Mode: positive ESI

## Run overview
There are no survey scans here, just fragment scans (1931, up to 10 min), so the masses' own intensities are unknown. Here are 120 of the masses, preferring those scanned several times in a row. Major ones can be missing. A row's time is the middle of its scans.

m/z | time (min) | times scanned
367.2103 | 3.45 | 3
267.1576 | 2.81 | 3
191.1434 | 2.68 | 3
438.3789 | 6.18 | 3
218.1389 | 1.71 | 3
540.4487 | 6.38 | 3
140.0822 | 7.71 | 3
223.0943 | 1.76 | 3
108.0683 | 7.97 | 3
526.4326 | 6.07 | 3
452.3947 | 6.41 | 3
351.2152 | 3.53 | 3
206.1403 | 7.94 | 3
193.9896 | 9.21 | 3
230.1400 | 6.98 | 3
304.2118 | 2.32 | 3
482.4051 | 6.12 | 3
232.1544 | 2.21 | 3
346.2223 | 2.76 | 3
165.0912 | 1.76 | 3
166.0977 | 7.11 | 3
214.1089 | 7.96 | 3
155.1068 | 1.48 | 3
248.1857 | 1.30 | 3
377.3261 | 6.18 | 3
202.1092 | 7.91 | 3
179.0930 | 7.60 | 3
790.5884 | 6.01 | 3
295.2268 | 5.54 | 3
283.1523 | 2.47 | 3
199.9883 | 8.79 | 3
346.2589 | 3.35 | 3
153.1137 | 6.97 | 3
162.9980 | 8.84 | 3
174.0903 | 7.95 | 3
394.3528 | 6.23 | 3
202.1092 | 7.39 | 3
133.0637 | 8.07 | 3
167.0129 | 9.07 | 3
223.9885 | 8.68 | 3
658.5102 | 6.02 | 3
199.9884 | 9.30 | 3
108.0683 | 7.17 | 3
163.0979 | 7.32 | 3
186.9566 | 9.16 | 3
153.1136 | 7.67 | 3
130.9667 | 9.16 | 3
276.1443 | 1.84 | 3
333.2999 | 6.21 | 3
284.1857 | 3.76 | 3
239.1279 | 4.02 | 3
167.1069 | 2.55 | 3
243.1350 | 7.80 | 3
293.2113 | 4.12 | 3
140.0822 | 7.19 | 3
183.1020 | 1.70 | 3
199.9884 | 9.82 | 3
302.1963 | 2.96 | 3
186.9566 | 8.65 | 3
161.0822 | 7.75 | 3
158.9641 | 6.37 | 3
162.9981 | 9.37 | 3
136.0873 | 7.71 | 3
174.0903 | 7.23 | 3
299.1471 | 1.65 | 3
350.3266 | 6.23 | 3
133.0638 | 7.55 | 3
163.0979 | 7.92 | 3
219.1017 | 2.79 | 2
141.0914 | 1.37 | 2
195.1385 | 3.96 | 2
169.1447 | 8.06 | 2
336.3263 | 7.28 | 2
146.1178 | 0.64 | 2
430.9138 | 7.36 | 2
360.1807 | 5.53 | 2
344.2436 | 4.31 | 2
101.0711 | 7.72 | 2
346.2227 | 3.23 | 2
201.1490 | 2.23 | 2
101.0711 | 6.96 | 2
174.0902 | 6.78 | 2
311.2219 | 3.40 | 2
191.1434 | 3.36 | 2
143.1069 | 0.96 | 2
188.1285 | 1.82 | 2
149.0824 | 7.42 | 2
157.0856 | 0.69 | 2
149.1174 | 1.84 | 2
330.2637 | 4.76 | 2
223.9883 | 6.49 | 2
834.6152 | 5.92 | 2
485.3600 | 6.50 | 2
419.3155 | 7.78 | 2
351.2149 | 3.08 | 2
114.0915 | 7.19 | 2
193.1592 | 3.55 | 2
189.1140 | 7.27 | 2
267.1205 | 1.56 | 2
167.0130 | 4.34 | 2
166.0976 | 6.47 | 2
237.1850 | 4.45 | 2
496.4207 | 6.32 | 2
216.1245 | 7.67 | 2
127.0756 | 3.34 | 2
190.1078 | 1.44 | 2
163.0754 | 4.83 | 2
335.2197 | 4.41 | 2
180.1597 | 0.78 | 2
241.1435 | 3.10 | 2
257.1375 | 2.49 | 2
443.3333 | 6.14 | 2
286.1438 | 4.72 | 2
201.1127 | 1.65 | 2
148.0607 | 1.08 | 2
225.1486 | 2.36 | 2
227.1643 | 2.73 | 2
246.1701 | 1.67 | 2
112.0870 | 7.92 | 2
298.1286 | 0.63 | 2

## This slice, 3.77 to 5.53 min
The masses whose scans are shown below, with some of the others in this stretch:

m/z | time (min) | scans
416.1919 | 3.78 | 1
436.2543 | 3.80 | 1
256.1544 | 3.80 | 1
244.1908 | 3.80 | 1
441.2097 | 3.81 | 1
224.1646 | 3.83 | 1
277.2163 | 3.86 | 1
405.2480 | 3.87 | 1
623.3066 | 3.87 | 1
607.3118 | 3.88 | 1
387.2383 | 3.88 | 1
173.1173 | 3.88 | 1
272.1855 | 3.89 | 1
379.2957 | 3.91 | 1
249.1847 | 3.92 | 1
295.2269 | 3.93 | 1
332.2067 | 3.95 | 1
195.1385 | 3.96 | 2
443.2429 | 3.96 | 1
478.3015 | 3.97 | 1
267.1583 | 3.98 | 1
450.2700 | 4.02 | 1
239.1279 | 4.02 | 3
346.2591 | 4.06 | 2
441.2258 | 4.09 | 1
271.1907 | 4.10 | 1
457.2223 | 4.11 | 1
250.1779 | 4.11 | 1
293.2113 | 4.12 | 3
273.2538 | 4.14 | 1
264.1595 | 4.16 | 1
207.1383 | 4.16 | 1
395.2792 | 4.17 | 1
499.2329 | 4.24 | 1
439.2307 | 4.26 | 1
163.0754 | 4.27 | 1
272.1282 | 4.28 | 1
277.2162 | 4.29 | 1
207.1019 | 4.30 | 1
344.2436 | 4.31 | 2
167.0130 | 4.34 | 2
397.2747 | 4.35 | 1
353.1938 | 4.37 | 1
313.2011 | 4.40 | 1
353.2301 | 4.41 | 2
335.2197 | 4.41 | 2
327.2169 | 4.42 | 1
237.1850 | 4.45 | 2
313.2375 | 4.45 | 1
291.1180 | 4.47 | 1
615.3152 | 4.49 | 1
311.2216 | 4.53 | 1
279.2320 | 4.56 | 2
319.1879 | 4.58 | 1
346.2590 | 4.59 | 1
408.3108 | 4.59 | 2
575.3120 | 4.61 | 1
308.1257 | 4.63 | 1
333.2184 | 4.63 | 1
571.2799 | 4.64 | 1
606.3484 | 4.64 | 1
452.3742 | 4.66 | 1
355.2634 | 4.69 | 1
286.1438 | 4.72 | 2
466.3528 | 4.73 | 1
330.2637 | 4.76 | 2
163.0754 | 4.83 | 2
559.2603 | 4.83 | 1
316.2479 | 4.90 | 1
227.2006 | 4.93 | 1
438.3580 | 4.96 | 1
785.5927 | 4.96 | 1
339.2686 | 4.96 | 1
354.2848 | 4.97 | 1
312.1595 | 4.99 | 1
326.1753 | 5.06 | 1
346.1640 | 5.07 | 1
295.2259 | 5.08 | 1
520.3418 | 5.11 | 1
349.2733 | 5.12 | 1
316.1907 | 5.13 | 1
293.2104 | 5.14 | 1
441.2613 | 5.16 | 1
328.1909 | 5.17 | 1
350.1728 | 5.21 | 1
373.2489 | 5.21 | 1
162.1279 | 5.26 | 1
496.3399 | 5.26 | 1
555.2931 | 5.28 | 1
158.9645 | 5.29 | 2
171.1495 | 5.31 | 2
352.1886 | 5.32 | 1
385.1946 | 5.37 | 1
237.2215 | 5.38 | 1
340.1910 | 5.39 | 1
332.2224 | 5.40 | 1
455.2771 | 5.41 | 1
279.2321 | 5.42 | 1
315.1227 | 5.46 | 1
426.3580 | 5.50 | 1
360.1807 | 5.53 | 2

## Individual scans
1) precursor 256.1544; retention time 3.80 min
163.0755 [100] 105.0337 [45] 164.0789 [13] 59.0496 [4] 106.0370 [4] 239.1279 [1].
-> Likely formula C13H18O4 ([M+NH4]+, ion C13H22NO4+). (p = 0.97). Class: Benzene and substituted derivatives.
Ranked candidates for C13H18O4 [M+NH4]+: 1-(2-hydroxypropoxy)propan-2-yl benzoate, CC(O)COCC(C)OC(=O)c1ccccc1 13% | 1-(1-hydroxypropan-2-yloxy)propan-2-yl benzoate, CC(CO)OCC(C)OC(=O)c1ccccc1 10% | 2-(2-hydroxypropoxy)propyl benzoate, CC(O)COC(C)COC(=O)c1ccccc1 4% | 2-(1-hydroxypropan-2-yloxy)propyl benzoate, CC(CO)OC(C)COC(=O)c1ccccc1 3% | none of these 70%
Peak assignments: m/z 163.0755 C10H11O2+ | m/z 105.0337 C7H5O+

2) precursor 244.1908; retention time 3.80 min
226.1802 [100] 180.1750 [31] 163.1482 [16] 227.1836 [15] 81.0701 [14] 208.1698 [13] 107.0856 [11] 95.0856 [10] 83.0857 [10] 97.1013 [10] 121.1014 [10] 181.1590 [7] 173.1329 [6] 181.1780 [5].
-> Likely formula C13H25NO3 ([M+H]+, ion C13H26NO3+). (p = 0.98).
Ranked candidates for C13H25NO3 [M+H]+: 13-amino-13-oxotridecanoic acid, NC(=O)CCCCCCCCCCCC(=O)O (in silico) 21% | none of these 79%
Peak assignments: m/z 226.1802 C13H24NO2+ (H2O lost) | m/z 208.1698 C13H22NO+ (2 H2O lost) | m/z 181.1590 C12H21O+ (CH5NO2 lost) | m/z 180.1750 C12H22N+ (CH2O2 + H2O lost) | m/z 173.1329 C13H17+ | m/z 163.1482 C12H19+ | m/z 121.1014 C9H13+ | m/z 107.0856 C8H11+ | m/z 97.1013 C7H13+ (C6H13NO3 lost) | m/z 95.0856 C7H11+ (C6H15NO3 lost) | m/z 83.0857 C6H11+ (C7H15NO3 lost) | m/z 81.0701 C6H9+ (C7H17NO3 lost)

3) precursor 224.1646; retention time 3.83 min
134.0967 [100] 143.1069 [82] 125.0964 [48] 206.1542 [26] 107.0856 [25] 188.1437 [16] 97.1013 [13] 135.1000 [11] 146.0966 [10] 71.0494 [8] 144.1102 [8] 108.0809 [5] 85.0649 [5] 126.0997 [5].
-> Composition C13H22NO2+; not identified further. (p = 1.00).
Peak assignments: m/z 206.1542 C13H20NO+ (H2O lost) | m/z 188.1437 C13H18N+ (2 H2O lost) | m/z 146.0966 C10H12N+ | m/z 143.1069 C8H15O2+ (C5H7N lost) | m/z 134.0967 C9H12N+ (C4H10O2 lost) | m/z 125.0964 C8H13O+ (C5H9NO lost) | m/z 108.0809 C7H10N+ (C6H12O2 lost) | m/z 107.0856 C8H11+ (C5H11NO2 lost) | m/z 97.1013 C7H13+ (C6H9NO2 lost) | m/z 85.0649 C5H9O+ (C8H13NO lost) | m/z 71.0494 C4H7O+ (C9H15NO lost)

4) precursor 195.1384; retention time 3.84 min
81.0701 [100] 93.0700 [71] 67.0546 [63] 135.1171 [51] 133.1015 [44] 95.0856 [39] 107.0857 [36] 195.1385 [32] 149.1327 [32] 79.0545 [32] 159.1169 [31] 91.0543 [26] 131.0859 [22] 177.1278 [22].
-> Composition C12H19O2+; not identified further. (p = 1.00).
Peak assignments: m/z 195.1385 precursor | m/z 177.1278 C12H17O+ (H2O lost) | m/z 159.1169 C12H15+ (2 H2O lost) | m/z 149.1327 C11H17+ (CH2O2 lost) | m/z 135.1171 C10H15+ (C2H4O2 lost) | m/z 133.1015 C10H13+ (C2H6O2 lost) | m/z 131.0859 C10H11+ | m/z 107.0857 C8H11+ (C4H8O2 lost) | m/z 95.0856 C7H11+ (C5H8O2 lost) | m/z 93.0700 C7H9+ (C5H10O2 lost) | m/z 91.0543 C7H7+ (C5H12O2 lost) | m/z 81.0701 C6H9+ (C6H10O2 lost) | m/z 79.0545 C6H7+ (C6H12O2 lost) | m/z 67.0546 C5H7+ (C7H12O2 lost)

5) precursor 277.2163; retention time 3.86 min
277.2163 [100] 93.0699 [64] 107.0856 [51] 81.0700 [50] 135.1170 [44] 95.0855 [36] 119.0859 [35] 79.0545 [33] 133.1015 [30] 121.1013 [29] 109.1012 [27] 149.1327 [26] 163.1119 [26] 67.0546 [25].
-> Composition C18H29O2+; not identified further. (p = 1.00).
Peak assignments: m/z 277.2163 precursor | m/z 163.1119 C11H15O+ (C7H14O lost) | m/z 149.1327 C11H17+ (C7H12O2 lost) | m/z 135.1170 C10H15+ (C8H14O2 lost) | m/z 133.1015 C10H13+ (C8H16O2 lost) | m/z 121.1013 C9H13+ (C9H16O2 lost) | m/z 119.0859 C9H11+ (C9H18O2 lost) | m/z 109.1012 C8H13+ (C10H16O2 lost) | m/z 107.0856 C8H11+ (C10H18O2 lost) | m/z 95.0855 C7H11+ (C11H18O2 lost) | m/z 93.0699 C7H9+ (C11H20O2 lost) | m/z 81.0700 C6H9+ (C12H20O2 lost) | m/z 79.0545 C6H7+ (C12H22O2 lost) | m/z 67.0546 C5H7+

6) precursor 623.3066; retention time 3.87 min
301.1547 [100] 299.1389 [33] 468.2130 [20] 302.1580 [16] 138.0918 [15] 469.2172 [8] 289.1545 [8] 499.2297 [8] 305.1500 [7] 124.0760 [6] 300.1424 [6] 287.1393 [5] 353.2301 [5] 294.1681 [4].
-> Likely formula C33H42N4O8 ([M+H]+, ion C33H43N4O8+). (p = 0.84).
Peak assignments: m/z 468.2130 C25H30N3O6+ (C8H13NO2 lost) | m/z 305.1500 C16H21N2O4+ | m/z 301.1547 C17H21N2O3+ | m/z 299.1389 C17H19N2O3+ | m/z 289.1545 C16H21N2O3+ | m/z 287.1393 C16H19N2O3+ | m/z 138.0918 C8H12NO+ | m/z 124.0760 C7H10NO+

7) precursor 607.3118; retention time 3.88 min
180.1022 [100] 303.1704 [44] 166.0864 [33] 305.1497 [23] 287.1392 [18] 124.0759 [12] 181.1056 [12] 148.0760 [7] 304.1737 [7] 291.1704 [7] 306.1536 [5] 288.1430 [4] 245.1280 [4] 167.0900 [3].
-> Composition C33H43N4O7+; not identified further. (p = 0.96). Class: Tetrapyrroles and derivatives.
Peak assignments: m/z 305.1497 C16H21N2O4+ | m/z 303.1704 C17H23N2O3+ | m/z 291.1704 C16H23N2O3+ | m/z 287.1392 C16H19N2O3+ | m/z 245.1280 C14H17N2O2+ | m/z 180.1022 C10H14NO2+ | m/z 166.0864 C9H12NO2+ | m/z 148.0760 C9H10NO+ | m/z 124.0759 C7H10NO+

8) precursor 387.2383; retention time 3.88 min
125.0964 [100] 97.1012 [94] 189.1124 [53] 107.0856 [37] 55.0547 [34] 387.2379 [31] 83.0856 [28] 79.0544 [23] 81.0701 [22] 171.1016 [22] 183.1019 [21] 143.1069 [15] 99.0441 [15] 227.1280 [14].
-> Composition C20H35O7+; not identified further. (p = 1.00).
Peak assignments: m/z 387.2379 precursor | m/z 227.1280 C12H19O4+ (C8H16O3 lost) | m/z 189.1124 C9H17O4+ (C11H18O3 lost) | m/z 183.1019 C10H15O3+ | m/z 171.1016 C9H15O3+ | m/z 143.1069 C8H15O2+ | m/z 125.0964 C8H13O+ | m/z 107.0856 C8H11+ | m/z 99.0441 C5H7O2+ | m/z 97.1012 C7H13+ | m/z 83.0856 C6H11+ | m/z 81.0701 C6H9+ | m/z 79.0544 C6H7+ | m/z 55.0547 C4H7+

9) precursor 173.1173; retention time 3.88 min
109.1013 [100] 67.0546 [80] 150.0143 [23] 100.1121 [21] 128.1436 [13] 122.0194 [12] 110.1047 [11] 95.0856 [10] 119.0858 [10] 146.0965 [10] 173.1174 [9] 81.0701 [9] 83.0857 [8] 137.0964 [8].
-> Likely formula C9H16O3 ([M+H]+, ion C9H17O3+). (p = 0.94).
Peak assignments: m/z 173.1174 precursor | m/z 137.0964 C9H13O+ (2 H2O lost) | m/z 119.0858 C9H11+ (3 H2O lost) | m/z 109.1013 C8H13+ (CH2O2 + H2O lost) | m/z 95.0856 C7H11+ (C2H6O3 lost) | m/z 83.0857 C6H11+ (C3H6O3 lost) | m/z 81.0701 C6H9+ (C3H8O3 lost) | m/z 67.0546 C5H7+ (C4H10O3 lost)

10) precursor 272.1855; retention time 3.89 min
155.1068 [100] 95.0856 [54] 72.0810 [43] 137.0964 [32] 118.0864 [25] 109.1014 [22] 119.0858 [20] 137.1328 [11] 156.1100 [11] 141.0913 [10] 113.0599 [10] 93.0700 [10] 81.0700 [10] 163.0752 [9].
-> Likely formula C14H25NO4 ([M+H]+, ion C14H26NO4+). (p = 0.93).
Peak assignments: m/z 155.1068 C9H15O2+ (C5H11NO2 lost) | m/z 141.0913 C8H13O2+ (C6H13NO2 lost) | m/z 137.1328 C10H17+ (C4H9NO4 lost) | m/z 137.0964 C9H13O+ (C5H13NO3 lost) | m/z 119.0858 C9H11+ | m/z 118.0864 C5H12NO2+ (C9H14O2 lost) | m/z 113.0599 C6H9O2+ (C8H17NO2 lost) | m/z 109.1014 C8H13+ (C6H13NO4 lost) | m/z 95.0856 C7H11+ (C7H15NO4 lost) | m/z 93.0700 C7H9+ (C7H17NO4 lost) | m/z 81.0700 C6H9+ (C8H17NO4 lost) | m/z 72.0810 C4H10N+

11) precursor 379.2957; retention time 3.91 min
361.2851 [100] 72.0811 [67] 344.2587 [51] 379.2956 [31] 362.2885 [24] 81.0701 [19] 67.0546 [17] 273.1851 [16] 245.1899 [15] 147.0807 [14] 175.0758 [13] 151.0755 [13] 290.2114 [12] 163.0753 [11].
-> Likely formula C22H38N2O3 ([M+H]+, ion C22H39N2O3+). (p = 0.88).
Peak assignments: m/z 379.2956 precursor | m/z 361.2851 C22H37N2O2+ (H2O lost) | m/z 344.2587 C22H34NO2+ (H2O + NH3 lost) | m/z 290.2114 C18H28NO2+ (C4H11NO lost) | m/z 245.1899 C17H25O+ (C5H14N2O2 lost) | m/z 175.0758 C11H11O2+ | m/z 163.0753 C10H11O2+ | m/z 151.0755 C9H11O2+ | m/z 147.0807 C10H11O+ | m/z 81.0701 C6H9+ | m/z 72.0811 C4H10N+ | m/z 67.0546 C5H7+

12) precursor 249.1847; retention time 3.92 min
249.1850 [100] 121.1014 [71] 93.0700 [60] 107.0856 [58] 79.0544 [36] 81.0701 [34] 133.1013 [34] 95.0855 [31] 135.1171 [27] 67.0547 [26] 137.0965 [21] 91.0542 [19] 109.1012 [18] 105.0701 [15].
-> Precursor ion composition C16H25O2+; no structure assigned.
Peak assignments: m/z 249.1850 precursor | m/z 137.0965 C9H13O+ (C7H12O lost) | m/z 135.1171 C10H15+ (C6H10O2 lost) | m/z 133.1013 C10H13+ (C6H12O2 lost) | m/z 121.1014 C9H13+ (C7H12O2 lost) | m/z 109.1012 C8H13+ (C8H12O2 lost) | m/z 107.0856 C8H11+ (C8H14O2 lost) | m/z 105.0701 C8H9+ (C8H16O2 lost) | m/z 95.0855 C7H11+ (C9H14O2 lost) | m/z 93.0700 C7H9+ (C9H16O2 lost) | m/z 91.0542 C7H7+ (C9H18O2 lost) | m/z 81.0701 C6H9+ (C10H16O2 lost) | m/z 79.0544 C6H7+ (C10H18O2 lost) | m/z 67.0547 C5H7+ (C11H18O2 lost)

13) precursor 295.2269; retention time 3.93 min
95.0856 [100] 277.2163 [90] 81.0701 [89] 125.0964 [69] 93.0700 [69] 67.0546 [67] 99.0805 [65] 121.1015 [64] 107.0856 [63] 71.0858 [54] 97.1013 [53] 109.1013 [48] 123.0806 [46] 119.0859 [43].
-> Composition C18H31O3+; not identified further. (p = 1.00).
Peak assignments: m/z 277.2163 C18H29O2+ (H2O lost) | m/z 125.0964 C8H13O+ (C10H18O2 lost) | m/z 123.0806 C8H11O+ (C10H20O2 lost) | m/z 121.1015 C9H13+ (C9H18O3 lost) | m/z 119.0859 C9H11+ (C9H20O3 lost) | m/z 109.1013 C8H13+ (C10H18O3 lost) | m/z 107.0856 C8H11+ (C10H20O3 lost) | m/z 99.0805 C6H11O+ (C12H20O2 lost) | m/z 97.1013 C7H13+ (C11H18O3 lost) | m/z 95.0856 C7H11+ | m/z 93.0700 C7H9+ | m/z 81.0701 C6H9+ | m/z 71.0858 C5H11+ | m/z 67.0546 C5H7+

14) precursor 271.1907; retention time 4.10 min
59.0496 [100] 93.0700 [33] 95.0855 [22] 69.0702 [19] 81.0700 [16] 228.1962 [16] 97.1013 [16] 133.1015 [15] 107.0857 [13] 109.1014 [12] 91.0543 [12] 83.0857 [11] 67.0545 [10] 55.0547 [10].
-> Likely formula C15H26O4 ([M+H]+, ion C15H27O4+). (p = 0.91).
Peak assignments: m/z 133.1015 C10H13+ | m/z 109.1014 C8H13+ (C7H14O4 lost) | m/z 107.0857 C8H11+ (C7H16O4 lost) | m/z 97.1013 C7H13+ (C8H14O4 lost) | m/z 95.0855 C7H11+ (C8H16O4 lost) | m/z 93.0700 C7H9+ (C8H18O4 lost) | m/z 91.0543 C7H7+ | m/z 83.0857 C6H11+ (C9H16O4 lost) | m/z 81.0700 C6H9+ (C9H18O4 lost) | m/z 69.0702 C5H9+ | m/z 67.0545 C5H7+ | m/z 59.0496 C3H7O+ | m/z 55.0547 C4H7+

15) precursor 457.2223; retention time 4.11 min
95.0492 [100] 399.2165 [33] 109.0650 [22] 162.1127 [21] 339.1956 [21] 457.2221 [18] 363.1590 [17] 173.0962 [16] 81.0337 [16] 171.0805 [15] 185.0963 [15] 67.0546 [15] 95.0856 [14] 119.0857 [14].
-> Composition C26H33O7+; not identified further. (p = 0.98).
Peak assignments: m/z 457.2221 precursor | m/z 399.2165 C24H31O5+ (C2H2O2 lost) | m/z 363.1590 C23H23O4+ | m/z 339.1956 C22H27O3+ (C4H6O4 lost) | m/z 185.0963 C13H13O+ | m/z 173.0962 C12H13O+ | m/z 171.0805 C12H11O+ | m/z 119.0857 C9H11+ | m/z 109.0650 C7H9O+ | m/z 95.0856 C7H11+ | m/z 95.0492 C6H7O+ | m/z 81.0337 C5H5O+ | m/z 67.0546 C5H7+

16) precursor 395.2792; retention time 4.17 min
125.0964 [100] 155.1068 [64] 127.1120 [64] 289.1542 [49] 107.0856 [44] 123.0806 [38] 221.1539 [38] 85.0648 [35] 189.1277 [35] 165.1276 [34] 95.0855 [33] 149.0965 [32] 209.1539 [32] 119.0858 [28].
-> Composition C23H39O5+; not identified further. (p = 0.98).
Peak assignments: m/z 221.1539 C14H21O2+ (C9H18O3 lost) | m/z 209.1539 C13H21O2+ (C10H18O3 lost) | m/z 189.1277 C13H17O+ | m/z 165.1276 C11H17O+ | m/z 155.1068 C9H15O2+ | m/z 149.0965 C10H13O+ | m/z 127.1120 C8H15O+ | m/z 125.0964 C8H13O+ | m/z 123.0806 C8H11O+ | m/z 119.0858 C9H11+ | m/z 107.0856 C8H11+ | m/z 95.0855 C7H11+ | m/z 85.0648 C5H9O+

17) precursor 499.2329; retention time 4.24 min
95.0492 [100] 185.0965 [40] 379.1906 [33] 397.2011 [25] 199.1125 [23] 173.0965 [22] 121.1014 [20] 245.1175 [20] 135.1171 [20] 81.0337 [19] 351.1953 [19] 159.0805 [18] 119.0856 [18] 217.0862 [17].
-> Composition C28H35O8+; not identified further. (p = 0.99).
Peak assignments: m/z 397.2011 C24H29O5+ (C4H6O3 lost) | m/z 379.1906 C24H27O4+ (C4H8O4 lost) | m/z 351.1953 C23H27O3+ (C5H8O5 lost) | m/z 245.1175 C15H17O3+ | m/z 217.0862 C13H13O3+ | m/z 199.1125 C14H15O+ | m/z 185.0965 C13H13O+ | m/z 173.0965 C12H13O+ | m/z 159.0805 C11H11O+ | m/z 135.1171 C10H15+ | m/z 121.1014 C9H13+ | m/z 119.0856 C9H11+ | m/z 95.0492 C6H7O+ | m/z 81.0337 C5H5O+

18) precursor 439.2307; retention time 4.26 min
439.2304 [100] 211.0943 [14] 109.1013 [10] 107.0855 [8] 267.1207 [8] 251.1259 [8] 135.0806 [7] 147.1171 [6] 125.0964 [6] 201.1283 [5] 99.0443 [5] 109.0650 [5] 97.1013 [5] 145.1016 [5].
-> Likely formula C21H36O8 ([M+Na]+, ion C21H36NaO8+). (p = 0.99).
Peak assignments: m/z 439.2304 precursor | m/z 267.1207 C12H20NaO5+ (C9H16O3 lost) | m/z 251.1259 C12H20NaO4+ (C9H16O4 lost) | m/z 211.0943 C9H16NaO4+ | m/z 201.1283 C14H17O+ | m/z 147.1171 C11H15+ | m/z 145.1016 C11H13+ | m/z 135.0806 C9H11O+ | m/z 125.0964 C8H13O+ | m/z 109.1013 C8H13+ | m/z 109.0650 C7H9O+ | m/z 107.0855 C8H11+ | m/z 99.0443 C5H7O2+ | m/z 97.1013 C7H13+

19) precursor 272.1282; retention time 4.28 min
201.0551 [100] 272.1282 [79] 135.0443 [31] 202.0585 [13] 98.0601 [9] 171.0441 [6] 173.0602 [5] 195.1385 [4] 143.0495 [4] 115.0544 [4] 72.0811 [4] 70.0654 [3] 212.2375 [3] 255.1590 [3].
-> Level 3: C16H17NO3 | [M+H]+ | Piperyline or isomer | O=C(C=CC=Cc1ccc2c(c1)OCO2)N1CCCC1. (Benzodioxoles).
Peak assignments: m/z 272.1282 precursor | m/z 201.0551 C12H9O3+ (C4H9N lost) | m/z 173.0602 C11H9O2+ (C5H9NO lost) | m/z 171.0441 C11H7O2+ (C5H11NO lost) | m/z 143.0495 C10H7O+ (C6H11NO2 lost) | m/z 135.0443 C8H7O2+ (C8H11NO lost) | m/z 115.0544 C9H7+ (C7H11NO3 lost) | m/z 98.0601 C5H8NO+ (C11H10O2 lost)

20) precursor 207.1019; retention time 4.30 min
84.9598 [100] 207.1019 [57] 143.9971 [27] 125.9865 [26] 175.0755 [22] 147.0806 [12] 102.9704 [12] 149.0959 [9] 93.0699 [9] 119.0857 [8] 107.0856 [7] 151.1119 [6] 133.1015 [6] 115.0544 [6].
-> Ion formula probably C12H15O3+. Possibly formed in the source. Some main peaks are unassigned, so the spectrum may be mixed.

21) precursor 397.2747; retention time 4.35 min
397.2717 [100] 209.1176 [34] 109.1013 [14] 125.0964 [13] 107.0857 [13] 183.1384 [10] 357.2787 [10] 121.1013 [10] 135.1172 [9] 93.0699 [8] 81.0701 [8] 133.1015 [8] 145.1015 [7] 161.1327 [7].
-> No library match. Formula candidates: C26H37O3+, score 0.66. Under C26H37O3+: assigned product ions: 209.1176 C12H17O3+, 183.1384 C11H19O2+, 161.1327 C12H17+, 145.1015 C11H13+, 135.1172 C10H15+, 133.1015 C10H13+, 125.0964 C8H13O+, 121.1013 C9H13+, 109.1013 C8H13+, 107.0857 C8H11+, 93.0699 C7H9+, 81.0701 C6H9+.

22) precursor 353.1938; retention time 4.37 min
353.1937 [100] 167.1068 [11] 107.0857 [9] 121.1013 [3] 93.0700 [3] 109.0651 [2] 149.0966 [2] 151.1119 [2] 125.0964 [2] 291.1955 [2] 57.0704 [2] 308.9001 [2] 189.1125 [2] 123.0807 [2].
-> Likely formula C17H30O6 ([M+Na]+, ion C17H30NaO6+). Another ion of the same compound would help confirm this. (p = 0.91).
Peak assignments: m/z 353.1937 precursor | m/z 189.1125 C9H17O4+ (C8H13NaO2 lost) | m/z 167.1068 C10H15O2+ (C7H15NaO4 lost) | m/z 151.1119 C10H15O+ | m/z 149.0966 C10H13O+ | m/z 125.0964 C8H13O+ | m/z 123.0807 C8H11O+ | m/z 121.1013 C9H13+ | m/z 109.0651 C7H9O+ | m/z 107.0857 C8H11+ | m/z 93.0700 C7H9+ | m/z 57.0704 C4H9+

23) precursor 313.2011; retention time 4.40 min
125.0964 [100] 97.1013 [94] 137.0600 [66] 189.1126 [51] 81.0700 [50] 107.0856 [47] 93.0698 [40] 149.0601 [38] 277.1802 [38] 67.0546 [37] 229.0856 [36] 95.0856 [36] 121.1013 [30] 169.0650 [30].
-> Ion formula probably C17H29O5+. (p = 0.88).
Peak assignments: m/z 277.1802 C17H25O3+ (2 H2O lost) | m/z 189.1126 C9H17O4+ (C8H12O lost) | m/z 169.0650 C12H9O+ | m/z 149.0601 C9H9O2+ | m/z 137.0600 C8H9O2+ (C9H20O3 lost) | m/z 125.0964 C8H13O+ (C9H16O4 lost) | m/z 121.1013 C9H13+ (C8H16O5 lost) | m/z 107.0856 C8H11+ | m/z 97.1013 C7H13+ | m/z 95.0856 C7H11+ | m/z 93.0698 C7H9+ | m/z 81.0700 C6H9+ | m/z 67.0546 C5H7+

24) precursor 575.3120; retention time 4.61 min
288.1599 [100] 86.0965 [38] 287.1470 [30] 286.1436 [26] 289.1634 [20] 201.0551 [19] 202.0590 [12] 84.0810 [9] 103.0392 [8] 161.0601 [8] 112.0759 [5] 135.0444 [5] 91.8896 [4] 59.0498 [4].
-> Composition C34H43N2O6+; not identified further. (p = 0.93).
Peak assignments: m/z 288.1599 C17H22NO3+ | m/z 286.1436 C17H20NO3+ | m/z 202.0590 C7H10N2O5+• | m/z 201.0551 C12H9O3+ | m/z 161.0601 C10H9O2+ | m/z 135.0444 C8H7O2+ | m/z 112.0759 C6H10NO+ | m/z 103.0392 C4H7O3+ | m/z 86.0965 C5H12N+ | m/z 84.0810 C5H10N+ | m/z 59.0498 C3H7O+

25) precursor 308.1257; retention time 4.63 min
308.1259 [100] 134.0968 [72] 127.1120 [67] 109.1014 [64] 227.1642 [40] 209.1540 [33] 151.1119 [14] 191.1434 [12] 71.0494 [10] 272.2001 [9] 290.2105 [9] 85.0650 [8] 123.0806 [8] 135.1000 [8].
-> [M+Na]+ of C17H19NO3; best candidate, uncertain: Piperine, O=C(C=CC=Cc1ccc2c(c1)OCO2)N1CCCCC1. Another ion of the same compound would help confirm this. (p = 0.69).
Peak assignments: m/z 308.1259 precursor | m/z 151.1119 C10H15O+ (C7H4NNaO2 lost) | m/z 134.0968 C9H12N+ (C8H7NaO3 lost) | m/z 127.1120 C8H15O+ (C9H4NNaO2 lost) | m/z 123.0806 C8H11O+ (C9H8NNaO2 lost) | m/z 109.1014 C8H13+ (C9H6NNaO3 lost) | m/z 85.0650 C5H9O+ | m/z 71.0494 C4H7O+

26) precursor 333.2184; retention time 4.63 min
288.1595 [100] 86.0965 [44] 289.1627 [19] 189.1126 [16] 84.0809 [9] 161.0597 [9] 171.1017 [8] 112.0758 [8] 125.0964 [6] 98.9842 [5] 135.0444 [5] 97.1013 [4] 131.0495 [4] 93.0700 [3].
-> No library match. Formula: undetermined. By mass alone: 171.1017 C9H15O3+, 125.0964 C8H13O+, 112.0758 C6H10NO+, 86.0965 C5H12N+, 84.0809 C5H10N+. Possible markers: 86.0965 (leucine or isoleucine immonium).

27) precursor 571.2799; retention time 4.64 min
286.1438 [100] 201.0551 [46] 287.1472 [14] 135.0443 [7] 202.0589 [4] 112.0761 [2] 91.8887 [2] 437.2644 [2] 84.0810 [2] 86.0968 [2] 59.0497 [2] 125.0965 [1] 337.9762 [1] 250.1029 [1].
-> Appears at about the same time as scan 25, and together they fit one molecule, C17H19NO3, as [M+Na]+ there and [2M+H]+ here. That would make the ion C34H39N2O6+.
Peak assignments: m/z 286.1438 C17H20NO3+ | m/z 201.0551 C12H9O3+ | m/z 135.0443 C8H7O2+

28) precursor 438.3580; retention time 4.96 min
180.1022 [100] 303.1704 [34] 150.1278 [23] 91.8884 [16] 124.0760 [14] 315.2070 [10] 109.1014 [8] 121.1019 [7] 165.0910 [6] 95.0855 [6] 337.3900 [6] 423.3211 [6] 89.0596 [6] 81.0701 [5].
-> Composition C26H48NO4+; not identified further. (p = 0.94).
Peak assignments: m/z 180.1022 C10H14NO2+ | m/z 165.0910 C10H13O2+ | m/z 150.1278 C10H16N+ | m/z 121.1019 C9H13+ | m/z 109.1014 C8H13+ | m/z 95.0855 C7H11+ | m/z 81.0701 C6H9+

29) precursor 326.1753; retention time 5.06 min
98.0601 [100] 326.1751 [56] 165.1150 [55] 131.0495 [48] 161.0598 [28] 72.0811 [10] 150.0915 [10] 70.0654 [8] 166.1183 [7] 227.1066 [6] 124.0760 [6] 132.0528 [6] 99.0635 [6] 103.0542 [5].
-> Composition C20H24NO3+; not identified further. (p = 1.00).
Peak assignments: m/z 326.1751 precursor | m/z 227.1066 C15H15O2+ (C5H9NO lost) | m/z 165.1150 C10H15NO+• | m/z 161.0598 C10H9O2+ (C10H15NO lost) | m/z 150.0915 C9H12NO+ (C11H12O2 lost) | m/z 131.0495 C9H7O+ (C11H17NO2 lost) | m/z 124.0760 C7H10NO+ | m/z 103.0542 C8H7+ | m/z 98.0601 C5H8NO+ | m/z 72.0811 C4H10N+ | m/z 70.0654 C4H8N+

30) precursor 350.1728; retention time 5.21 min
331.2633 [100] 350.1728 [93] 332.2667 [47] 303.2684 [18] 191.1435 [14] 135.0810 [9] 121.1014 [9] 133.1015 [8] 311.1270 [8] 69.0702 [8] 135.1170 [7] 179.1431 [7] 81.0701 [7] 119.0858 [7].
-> Composition C20H25NNaO3+; not identified further. Another ion of the same compound would help confirm this. Some main peaks are unassigned, so the spectrum may be mixed.

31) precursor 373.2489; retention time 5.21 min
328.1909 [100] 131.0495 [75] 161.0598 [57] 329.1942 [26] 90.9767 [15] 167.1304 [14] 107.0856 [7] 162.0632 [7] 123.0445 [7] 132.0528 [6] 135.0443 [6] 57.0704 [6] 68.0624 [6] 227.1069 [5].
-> Likely formula C22H32N2O3 ([M+H]+, ion C22H33N2O3+). (p = 0.94). Class: Benzodioxoles.
Peak assignments: m/z 328.1909 C20H26NO3+ (C2H7N lost) | m/z 227.1069 C15H15O2+ (C7H18N2O lost) | m/z 161.0598 C10H9O2+ | m/z 135.0443 C8H7O2+ | m/z 131.0495 C9H7O+ | m/z 123.0445 C7H7O2+ | m/z 107.0856 C8H11+ | m/z 57.0704 C4H9+

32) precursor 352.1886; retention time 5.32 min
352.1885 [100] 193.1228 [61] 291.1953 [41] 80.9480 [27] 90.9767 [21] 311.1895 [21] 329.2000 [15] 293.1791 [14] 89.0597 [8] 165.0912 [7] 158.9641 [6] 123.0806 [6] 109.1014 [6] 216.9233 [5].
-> [M+Na]+ of C20H27NO3; best candidate, uncertain: Piperamide-C9:1, O=C(CCCCCCC=Cc1ccc2c(c1)OCO2)N1CCCC1. (p = 0.61). Class: Benzodioxoles. Another ion of the same compound would help confirm this.
Peak assignments: m/z 352.1885 precursor | m/z 329.2000 C20H27NO3+• | m/z 193.1228 C12H17O2+ (C8H10NNaO lost) | m/z 165.0912 C10H13O2+ (C10H14NNaO lost) | m/z 123.0806 C8H11O+ | m/z 109.1014 C8H13+

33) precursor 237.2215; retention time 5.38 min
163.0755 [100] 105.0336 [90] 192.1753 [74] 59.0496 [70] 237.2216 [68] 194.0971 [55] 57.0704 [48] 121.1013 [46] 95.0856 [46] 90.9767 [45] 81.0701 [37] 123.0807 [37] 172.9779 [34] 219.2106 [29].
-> Composition C16H29O+; not identified further. (p = 0.98).
Ranked candidates for C16H28O [M+H]+: Ambroxide, CC1(C)CCCC2(C)C1CCC1(C)OCCC12 8% | none of these 92%
Peak assignments: m/z 237.2216 precursor | m/z 219.2106 C16H27+ (H2O lost) | m/z 123.0807 C8H11O+ (C8H18 lost) | m/z 121.1013 C9H13+ (C7H16O lost) | m/z 95.0856 C7H11+ (C9H18O lost) | m/z 81.0701 C6H9+ (C10H20O lost) | m/z 59.0496 C3H7O+ (C13H22 lost) | m/z 57.0704 C4H9+ (C12H20O lost)

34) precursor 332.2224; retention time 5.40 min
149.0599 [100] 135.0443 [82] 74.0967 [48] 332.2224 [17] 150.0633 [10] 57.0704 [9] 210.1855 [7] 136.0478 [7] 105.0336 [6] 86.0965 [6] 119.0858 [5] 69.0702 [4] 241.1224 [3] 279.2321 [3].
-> Composition C20H30NO3+; not identified further. (p = 1.00). Class: Benzodioxoles.
Peak assignments: m/z 332.2224 precursor | m/z 210.1855 C13H24NO+ (C7H6O2 lost) | m/z 149.0599 C9H9O2+ (C11H21NO lost) | m/z 135.0443 C8H7O2+ (C12H23NO lost) | m/z 119.0858 C9H11+ | m/z 105.0336 C7H5O+ | m/z 86.0965 C5H12N+ | m/z 74.0967 C4H12N+ | m/z 57.0704 C4H9+

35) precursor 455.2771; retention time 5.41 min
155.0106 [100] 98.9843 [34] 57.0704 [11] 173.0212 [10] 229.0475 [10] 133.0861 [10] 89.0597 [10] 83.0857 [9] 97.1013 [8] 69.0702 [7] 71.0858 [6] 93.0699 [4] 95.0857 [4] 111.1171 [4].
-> Likely formula C21H43O8P ([M+H]+, ion C21H44O8P+). (p = 0.95). Class: Glycerophospholipids.
Peak assignments: m/z 229.0475 C6H14O7P+ | m/z 173.0212 C3H10O6P+ | m/z 155.0106 C3H8O5P+ | m/z 133.0861 C6H13O3+ | m/z 98.9843 H4O4P+ | m/z 97.1013 C7H13+ | m/z 95.0857 C7H11+ | m/z 93.0699 C7H9+ | m/z 89.0597 C4H9O2+ | m/z 83.0857 C6H11+ | m/z 71.0858 C5H11+ | m/z 69.0702 C5H9+ | m/z 57.0704 C4H9+

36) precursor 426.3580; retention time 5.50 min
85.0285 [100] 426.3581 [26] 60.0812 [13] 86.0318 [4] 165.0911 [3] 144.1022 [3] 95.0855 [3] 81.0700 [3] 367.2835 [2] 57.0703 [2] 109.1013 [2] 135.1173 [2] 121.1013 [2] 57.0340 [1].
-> Composition C25H48NO4+; not identified further. (p = 1.00). Class: Fatty Acyls.
Peak assignments: m/z 426.3581 precursor | m/z 85.0285 C4H5O2+ | m/z 60.0812 C3H10N+

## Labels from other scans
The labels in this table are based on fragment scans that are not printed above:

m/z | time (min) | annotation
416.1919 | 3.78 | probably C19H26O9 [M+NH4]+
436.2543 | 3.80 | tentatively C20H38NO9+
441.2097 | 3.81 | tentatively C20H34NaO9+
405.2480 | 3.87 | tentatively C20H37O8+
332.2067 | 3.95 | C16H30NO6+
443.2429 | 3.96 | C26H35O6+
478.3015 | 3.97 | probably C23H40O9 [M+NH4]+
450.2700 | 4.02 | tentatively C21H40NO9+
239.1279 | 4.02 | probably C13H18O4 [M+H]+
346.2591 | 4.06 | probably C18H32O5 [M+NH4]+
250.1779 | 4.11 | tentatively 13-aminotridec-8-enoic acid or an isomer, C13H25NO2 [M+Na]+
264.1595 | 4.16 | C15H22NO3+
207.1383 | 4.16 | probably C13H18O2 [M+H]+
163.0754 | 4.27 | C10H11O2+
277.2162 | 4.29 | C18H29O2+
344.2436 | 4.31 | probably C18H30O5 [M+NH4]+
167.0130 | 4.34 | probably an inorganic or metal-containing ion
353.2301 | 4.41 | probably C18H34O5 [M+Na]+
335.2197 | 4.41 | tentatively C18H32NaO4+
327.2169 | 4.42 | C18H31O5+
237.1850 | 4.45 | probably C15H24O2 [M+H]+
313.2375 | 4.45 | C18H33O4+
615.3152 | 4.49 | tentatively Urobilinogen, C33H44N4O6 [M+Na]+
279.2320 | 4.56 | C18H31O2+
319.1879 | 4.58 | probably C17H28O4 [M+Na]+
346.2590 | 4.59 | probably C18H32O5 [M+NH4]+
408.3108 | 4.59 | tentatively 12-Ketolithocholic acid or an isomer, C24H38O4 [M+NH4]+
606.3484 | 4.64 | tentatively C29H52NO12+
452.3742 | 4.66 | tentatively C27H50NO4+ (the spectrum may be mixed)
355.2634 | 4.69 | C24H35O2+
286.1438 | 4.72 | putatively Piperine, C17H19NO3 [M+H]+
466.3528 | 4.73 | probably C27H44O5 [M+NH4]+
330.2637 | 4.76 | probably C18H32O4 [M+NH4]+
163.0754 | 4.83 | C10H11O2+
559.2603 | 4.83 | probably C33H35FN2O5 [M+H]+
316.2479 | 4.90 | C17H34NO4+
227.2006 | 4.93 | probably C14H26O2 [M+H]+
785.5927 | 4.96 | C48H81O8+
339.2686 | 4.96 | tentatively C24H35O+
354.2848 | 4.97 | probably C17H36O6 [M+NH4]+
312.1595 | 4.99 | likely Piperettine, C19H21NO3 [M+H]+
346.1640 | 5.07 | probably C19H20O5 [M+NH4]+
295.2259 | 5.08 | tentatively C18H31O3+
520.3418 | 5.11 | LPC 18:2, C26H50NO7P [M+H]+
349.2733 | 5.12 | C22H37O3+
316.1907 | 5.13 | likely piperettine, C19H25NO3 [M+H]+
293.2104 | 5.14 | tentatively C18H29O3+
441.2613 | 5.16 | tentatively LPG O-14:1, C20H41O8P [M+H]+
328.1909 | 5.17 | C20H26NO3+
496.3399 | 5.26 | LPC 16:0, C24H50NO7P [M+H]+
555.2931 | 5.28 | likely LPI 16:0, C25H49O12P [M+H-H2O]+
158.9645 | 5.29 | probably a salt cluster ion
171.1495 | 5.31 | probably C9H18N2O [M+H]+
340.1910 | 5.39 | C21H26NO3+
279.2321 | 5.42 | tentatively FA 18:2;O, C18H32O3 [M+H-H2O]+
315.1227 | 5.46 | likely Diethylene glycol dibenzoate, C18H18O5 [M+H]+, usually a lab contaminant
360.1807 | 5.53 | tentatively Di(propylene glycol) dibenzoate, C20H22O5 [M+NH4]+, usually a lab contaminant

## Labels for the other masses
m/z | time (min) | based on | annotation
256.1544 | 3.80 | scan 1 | probably C13H18O4 [M+NH4]+
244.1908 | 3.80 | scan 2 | probably C13H25NO3 [M+H]+
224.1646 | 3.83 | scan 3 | C13H22NO2+
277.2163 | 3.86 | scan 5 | C18H29O2+
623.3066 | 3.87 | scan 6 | probably C33H42N4O8 [M+H]+
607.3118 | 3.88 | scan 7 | C33H43N4O7+
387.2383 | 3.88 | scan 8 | C20H35O7+
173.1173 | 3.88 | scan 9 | probably C9H16O3 [M+H]+
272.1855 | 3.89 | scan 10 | probably C14H25NO4 [M+H]+
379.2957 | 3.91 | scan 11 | probably C22H38N2O3 [M+H]+
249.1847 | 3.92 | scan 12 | C16H25O2+
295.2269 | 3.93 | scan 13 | C18H31O3+
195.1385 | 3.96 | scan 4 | C12H19O2+
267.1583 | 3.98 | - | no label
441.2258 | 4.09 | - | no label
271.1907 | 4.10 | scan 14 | probably C15H26O4 [M+H]+
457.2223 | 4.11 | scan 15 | C26H33O7+
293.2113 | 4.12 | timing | probably [M+H-2H2O]+ of the molecule that gives 346.2591 (C18H32O5)
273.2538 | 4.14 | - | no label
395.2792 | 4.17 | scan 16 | C23H39O5+
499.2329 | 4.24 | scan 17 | C28H35O8+
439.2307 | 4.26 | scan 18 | probably C21H36O8 [M+Na]+
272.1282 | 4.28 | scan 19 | tentatively Piperyline or an isomer, C16H17NO3 [M+H]+
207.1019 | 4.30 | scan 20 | tentatively C12H15O3+ (the spectrum may be mixed)
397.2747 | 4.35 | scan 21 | no label
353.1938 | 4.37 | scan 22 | probably C17H30O6 [M+Na]+
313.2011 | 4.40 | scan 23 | tentatively C17H29O5+
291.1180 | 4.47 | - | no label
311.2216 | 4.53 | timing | probably [M+H-H2O]+ of the molecule that gives 346.2590 (C18H32O5)
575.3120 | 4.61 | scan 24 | C34H43N2O6+
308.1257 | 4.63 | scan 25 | tentatively Piperine, C17H19NO3 [M+Na]+
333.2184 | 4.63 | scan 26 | no label
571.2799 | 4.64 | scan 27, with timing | probably [2M+H]+ of the molecule that gives 308.1257 (tentatively Piperine)
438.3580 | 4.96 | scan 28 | C26H48NO4+
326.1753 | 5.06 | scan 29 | C20H24NO3+
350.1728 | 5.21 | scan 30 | probably C20H25NNaO3+ (the spectrum may be mixed)
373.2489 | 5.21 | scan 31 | probably C22H32N2O3 [M+H]+
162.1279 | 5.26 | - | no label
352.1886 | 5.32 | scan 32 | tentatively Piperamide-C9:1, C20H27NO3 [M+Na]+
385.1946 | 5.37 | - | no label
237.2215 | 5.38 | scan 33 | C16H29O+
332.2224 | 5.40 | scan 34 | C20H30NO3+
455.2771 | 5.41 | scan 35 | probably C21H43O8P [M+H]+
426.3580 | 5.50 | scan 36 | C25H48NO4+

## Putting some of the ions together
- At 4.06 min, 2 masses probably come from one molecule, C18H32O5: 346.2591 [M+NH4]+ and 293.2113 [M+H-2H2O]+.
- At 4.59 min, 2 masses probably come from one molecule, C18H32O5: 346.2590 [M+NH4]+ and 311.2216 [M+H-H2O]+.
- At 4.63 min, 2 masses probably come from one molecule, tentatively Piperine (C17H19NO3): 308.1257 [M+Na]+ and 571.2799 [2M+H]+.